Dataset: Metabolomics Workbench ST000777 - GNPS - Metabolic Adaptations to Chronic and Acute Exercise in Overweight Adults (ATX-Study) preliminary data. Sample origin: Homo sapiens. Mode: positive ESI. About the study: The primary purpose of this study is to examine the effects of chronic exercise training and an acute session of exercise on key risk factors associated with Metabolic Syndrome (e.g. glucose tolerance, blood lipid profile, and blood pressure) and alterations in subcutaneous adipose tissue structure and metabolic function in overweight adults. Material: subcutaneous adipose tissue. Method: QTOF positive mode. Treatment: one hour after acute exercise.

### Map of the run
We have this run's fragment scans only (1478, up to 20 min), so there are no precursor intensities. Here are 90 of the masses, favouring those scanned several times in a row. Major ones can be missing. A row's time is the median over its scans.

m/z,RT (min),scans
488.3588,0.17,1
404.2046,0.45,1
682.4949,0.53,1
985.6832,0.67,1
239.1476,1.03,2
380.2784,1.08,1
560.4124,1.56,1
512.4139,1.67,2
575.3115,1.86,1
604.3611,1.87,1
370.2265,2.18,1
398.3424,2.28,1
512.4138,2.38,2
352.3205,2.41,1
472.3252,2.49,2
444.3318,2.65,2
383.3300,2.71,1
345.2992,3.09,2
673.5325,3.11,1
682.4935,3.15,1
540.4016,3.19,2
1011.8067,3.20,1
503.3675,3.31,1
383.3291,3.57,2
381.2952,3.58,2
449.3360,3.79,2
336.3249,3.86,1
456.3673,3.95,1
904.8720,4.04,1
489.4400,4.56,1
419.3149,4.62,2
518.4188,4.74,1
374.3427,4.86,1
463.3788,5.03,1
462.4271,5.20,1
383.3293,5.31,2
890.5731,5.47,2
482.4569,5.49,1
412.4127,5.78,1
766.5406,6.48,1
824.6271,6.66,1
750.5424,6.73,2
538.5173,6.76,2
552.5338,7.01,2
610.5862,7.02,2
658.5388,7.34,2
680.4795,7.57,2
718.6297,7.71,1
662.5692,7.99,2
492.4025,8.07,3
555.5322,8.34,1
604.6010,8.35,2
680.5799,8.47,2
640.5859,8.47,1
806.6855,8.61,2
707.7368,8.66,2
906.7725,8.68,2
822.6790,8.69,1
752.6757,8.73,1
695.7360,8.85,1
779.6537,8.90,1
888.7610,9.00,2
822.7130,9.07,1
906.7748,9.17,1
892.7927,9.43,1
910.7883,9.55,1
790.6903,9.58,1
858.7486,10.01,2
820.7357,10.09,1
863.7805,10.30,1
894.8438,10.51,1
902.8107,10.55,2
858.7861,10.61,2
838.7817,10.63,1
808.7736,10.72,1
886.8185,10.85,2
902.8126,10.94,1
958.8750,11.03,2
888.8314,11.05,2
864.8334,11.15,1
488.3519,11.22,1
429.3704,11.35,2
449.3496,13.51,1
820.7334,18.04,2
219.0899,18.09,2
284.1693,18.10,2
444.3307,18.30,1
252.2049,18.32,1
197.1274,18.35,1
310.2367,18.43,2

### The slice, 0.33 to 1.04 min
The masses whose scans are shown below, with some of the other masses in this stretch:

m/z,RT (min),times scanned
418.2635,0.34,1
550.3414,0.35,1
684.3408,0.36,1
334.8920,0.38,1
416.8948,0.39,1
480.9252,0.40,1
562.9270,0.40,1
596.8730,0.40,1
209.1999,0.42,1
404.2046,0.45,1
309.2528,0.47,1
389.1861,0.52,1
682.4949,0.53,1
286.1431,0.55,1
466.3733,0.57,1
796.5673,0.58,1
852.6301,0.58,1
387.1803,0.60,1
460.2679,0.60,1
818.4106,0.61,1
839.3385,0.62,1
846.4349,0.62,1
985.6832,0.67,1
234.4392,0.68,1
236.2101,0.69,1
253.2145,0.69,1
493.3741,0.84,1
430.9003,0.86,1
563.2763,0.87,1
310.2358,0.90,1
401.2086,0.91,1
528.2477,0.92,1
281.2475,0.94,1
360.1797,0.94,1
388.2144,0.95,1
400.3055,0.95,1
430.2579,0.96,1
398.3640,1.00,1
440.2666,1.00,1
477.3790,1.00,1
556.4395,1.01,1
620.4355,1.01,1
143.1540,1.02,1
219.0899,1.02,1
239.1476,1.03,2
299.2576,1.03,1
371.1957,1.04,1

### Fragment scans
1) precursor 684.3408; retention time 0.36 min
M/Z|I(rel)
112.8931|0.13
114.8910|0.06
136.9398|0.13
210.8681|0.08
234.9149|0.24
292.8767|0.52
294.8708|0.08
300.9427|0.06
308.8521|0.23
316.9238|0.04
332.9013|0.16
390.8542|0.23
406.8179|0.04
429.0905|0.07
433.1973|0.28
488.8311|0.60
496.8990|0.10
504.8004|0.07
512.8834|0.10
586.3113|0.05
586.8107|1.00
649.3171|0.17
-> Ion formula C30H54NO16+; adduct and structure open. This scan alone may not settle the call. Much of the strong signal is not assigned to this ion.

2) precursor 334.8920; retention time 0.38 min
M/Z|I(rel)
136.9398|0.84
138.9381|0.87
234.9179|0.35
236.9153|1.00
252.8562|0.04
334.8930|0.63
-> Reads as inorganic or metal-containing ion. Estimated probability 0.80.

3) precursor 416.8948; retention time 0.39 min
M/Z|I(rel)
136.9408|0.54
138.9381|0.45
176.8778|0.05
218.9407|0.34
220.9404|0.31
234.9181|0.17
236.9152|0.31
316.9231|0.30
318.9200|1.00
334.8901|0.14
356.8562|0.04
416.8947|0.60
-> Reads as inorganic or metal-containing ion. Estimated probability 0.80.

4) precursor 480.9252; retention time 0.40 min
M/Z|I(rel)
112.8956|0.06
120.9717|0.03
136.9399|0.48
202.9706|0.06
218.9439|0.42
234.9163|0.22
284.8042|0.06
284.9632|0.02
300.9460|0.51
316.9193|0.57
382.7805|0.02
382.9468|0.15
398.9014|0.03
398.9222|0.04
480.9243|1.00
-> Reads as inorganic or metal-containing ion. Estimated probability 0.80.

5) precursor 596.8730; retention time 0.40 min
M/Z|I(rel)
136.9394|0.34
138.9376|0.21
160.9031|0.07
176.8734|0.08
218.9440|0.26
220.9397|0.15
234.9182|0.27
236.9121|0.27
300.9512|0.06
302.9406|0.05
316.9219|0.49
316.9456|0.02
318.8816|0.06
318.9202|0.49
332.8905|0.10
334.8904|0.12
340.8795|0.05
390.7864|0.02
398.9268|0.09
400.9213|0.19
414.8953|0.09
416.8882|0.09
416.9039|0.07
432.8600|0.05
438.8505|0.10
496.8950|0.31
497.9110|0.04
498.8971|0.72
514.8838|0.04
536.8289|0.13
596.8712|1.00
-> Reads as inorganic or metal-containing ion. Estimated probability 0.80.

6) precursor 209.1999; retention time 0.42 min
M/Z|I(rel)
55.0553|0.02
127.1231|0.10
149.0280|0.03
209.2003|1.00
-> Ion C13H25N2+, likely [M+H]+ of C13H24N2; structure open. Estimated probability 0.88.
Assigned peaks: 209.2003 precursor; 127.1231 C7H15N2+ (loss of C6H10)
Candidates for C13H24N2 [M+H]+, with the chance of each: N,N'-dicyclohexylmethanimidamide, C(=NC1CCCCC1)NC1CCCCC1, p=0.11; not listed, p=0.89

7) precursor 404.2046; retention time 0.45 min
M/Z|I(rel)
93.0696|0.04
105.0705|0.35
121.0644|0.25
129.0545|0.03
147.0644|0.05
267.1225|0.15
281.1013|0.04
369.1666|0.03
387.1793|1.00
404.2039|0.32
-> Ion C22H30NO6+, likely [M+NH4]+ of C22H26O6; structure open. Estimated probability 0.99.
Assigned peaks: 404.2039 precursor; 387.1793 C22H27O6+ (loss of NH3); 267.1225 C14H19O5+; 147.0644 C6H11O4+; 121.0644 C8H9O+; 105.0705 C8H9+; 93.0696 C7H9+
Candidates for C22H26O6 [M+NH4]+, with the chance of each: Cc1ccc(C2OC3COC(c4ccc(C)cc4)OC3C(C(O)CO)O2)cc1, p=0.47; Cc1cccc(C2OC3COC(c4cccc(C)c4)OC3C(C(O)CO)O2)c1, p=0.06; Cc1ccccc1C1OC2COC(c3ccccc3C)OC2C(C(O)CO)O1, p=0.05; Cc1ccc(C2OCC(C3OC(c4ccc(C)cc4)OC3C(O)CO)O2)cc1, p=0.04; not listed, p=0.38

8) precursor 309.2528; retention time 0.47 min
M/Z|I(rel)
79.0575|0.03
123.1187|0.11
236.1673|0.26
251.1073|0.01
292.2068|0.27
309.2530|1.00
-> Ion formula probably C18H33N2O2+. This scan alone may not settle the call.

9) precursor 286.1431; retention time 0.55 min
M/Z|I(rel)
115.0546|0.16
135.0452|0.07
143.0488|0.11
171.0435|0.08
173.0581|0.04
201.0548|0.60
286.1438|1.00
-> Putatively Piperine (C17H19NO3, [M+H]+): O=C(C=CC=Cc1ccc2c(c1)OCO2)N1CCCCC1.
Assigned peaks: 286.1438 precursor; 201.0548 C12H9O3+ from *C(=O)C=CC=Cc1ccc2c(c1)OCO2; 171.0435 C11H7O2+; 143.0488 C10H7O+; 115.0546 C9H7+

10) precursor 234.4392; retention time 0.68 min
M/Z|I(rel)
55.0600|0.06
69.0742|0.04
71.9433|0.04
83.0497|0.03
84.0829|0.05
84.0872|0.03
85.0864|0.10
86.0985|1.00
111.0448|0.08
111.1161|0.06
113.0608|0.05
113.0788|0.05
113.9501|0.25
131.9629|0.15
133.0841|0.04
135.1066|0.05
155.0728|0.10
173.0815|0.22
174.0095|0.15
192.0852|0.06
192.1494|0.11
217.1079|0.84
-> Unassigned.

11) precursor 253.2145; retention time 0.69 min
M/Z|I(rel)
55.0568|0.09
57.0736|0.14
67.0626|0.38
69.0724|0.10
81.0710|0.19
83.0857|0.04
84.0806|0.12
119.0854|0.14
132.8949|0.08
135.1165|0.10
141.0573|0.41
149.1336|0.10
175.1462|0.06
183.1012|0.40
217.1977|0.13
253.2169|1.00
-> Fragments with one fitting formula: 135.1165 C10H15+, 83.0857 C6H11+.

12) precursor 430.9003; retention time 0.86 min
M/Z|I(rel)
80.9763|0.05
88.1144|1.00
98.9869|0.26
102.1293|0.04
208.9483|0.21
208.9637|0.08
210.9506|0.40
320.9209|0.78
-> Reads as inorganic or metal-containing ion. Estimated probability 0.65.

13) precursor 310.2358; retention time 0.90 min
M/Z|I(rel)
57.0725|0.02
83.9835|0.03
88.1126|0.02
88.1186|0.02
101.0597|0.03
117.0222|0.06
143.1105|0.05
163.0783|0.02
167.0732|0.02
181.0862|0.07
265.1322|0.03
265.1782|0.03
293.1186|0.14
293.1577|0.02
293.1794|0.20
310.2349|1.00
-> Ion formula probably C16H33NNaO3+. Another ion of the same compound would help confirm this.

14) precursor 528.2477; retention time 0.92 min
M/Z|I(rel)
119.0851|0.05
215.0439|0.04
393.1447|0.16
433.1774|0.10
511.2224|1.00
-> Losses from the precursor: NH3 to 511.2224. Formula candidates: C31H34N3O5+, score 0.73; C26H39N3NaO5S+, score 0.11. If C31H34N3O5+: fragment formulas: 511.2224 C31H31N2O5+, 433.1774 C25H25N2O5+, 393.1447 C22H21N2O5+, 119.0851 C9H11+.

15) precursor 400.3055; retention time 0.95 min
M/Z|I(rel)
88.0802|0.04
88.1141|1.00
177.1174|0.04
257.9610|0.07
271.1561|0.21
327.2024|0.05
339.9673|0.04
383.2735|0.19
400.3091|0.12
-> Ion formula C22H42NO5+; adduct and structure open. This scan alone may not settle the call.

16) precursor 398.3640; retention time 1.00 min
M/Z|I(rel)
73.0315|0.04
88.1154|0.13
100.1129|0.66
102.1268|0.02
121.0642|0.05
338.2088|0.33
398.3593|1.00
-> Ion formula probably C24H48NO3+. This scan alone may not settle the call. Estimated probability 0.84.
Assigned peaks: 398.3593 precursor; 121.0642 C8H9O+; 100.1129 C6H14N+

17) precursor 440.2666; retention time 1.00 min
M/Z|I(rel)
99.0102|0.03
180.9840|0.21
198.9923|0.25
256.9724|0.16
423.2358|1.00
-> Ion formula C20H42NO7S+; adduct and structure open. This scan alone may not settle the call.

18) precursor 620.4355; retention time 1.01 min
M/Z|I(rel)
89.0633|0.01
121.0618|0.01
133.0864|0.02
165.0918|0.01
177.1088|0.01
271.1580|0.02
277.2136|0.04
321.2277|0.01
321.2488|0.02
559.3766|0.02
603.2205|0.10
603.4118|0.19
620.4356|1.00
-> Losses from the precursor: NH3 to 603.4118. Fragments with one fitting formula: 133.0864 C6H13O3+.

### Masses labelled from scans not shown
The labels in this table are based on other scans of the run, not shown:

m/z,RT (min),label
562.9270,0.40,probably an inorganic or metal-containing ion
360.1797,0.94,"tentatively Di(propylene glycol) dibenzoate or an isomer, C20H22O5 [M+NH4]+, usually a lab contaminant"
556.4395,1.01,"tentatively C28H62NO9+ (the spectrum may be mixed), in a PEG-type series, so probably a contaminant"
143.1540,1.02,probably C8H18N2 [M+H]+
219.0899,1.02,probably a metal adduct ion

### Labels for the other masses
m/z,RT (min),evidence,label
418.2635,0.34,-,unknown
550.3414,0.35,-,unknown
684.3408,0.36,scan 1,probably C30H54NO16+ (the spectrum may be mixed)
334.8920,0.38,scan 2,probably an inorganic or metal-containing ion
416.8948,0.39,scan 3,probably an inorganic or metal-containing ion
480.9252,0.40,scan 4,probably an inorganic or metal-containing ion
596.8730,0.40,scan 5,probably an inorganic or metal-containing ion
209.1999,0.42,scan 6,probably C13H24N2 [M+H]+
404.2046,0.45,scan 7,probably C22H26O6 [M+NH4]+
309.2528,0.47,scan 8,tentatively C18H33N2O2+
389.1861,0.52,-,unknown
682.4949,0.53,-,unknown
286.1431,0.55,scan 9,"putatively Piperine, C17H19NO3 [M+H]+"
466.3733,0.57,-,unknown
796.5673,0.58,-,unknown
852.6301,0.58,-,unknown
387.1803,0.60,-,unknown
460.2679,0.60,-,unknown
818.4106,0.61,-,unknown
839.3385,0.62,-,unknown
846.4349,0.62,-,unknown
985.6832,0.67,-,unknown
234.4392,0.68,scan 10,unknown
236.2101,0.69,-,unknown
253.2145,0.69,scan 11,unknown
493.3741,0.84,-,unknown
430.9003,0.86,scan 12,probably an inorganic or metal-containing ion
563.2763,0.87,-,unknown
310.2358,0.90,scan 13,tentatively C16H33NNaO3+
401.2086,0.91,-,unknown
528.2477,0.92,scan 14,unknown
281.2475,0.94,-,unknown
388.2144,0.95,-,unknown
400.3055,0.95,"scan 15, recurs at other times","probably C22H42NO5+ (perhaps background, or a peak's tail)"
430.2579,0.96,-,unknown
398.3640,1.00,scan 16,tentatively C24H48NO3+
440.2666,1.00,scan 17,probably C20H42NO7S+
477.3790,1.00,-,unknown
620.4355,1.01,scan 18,unknown
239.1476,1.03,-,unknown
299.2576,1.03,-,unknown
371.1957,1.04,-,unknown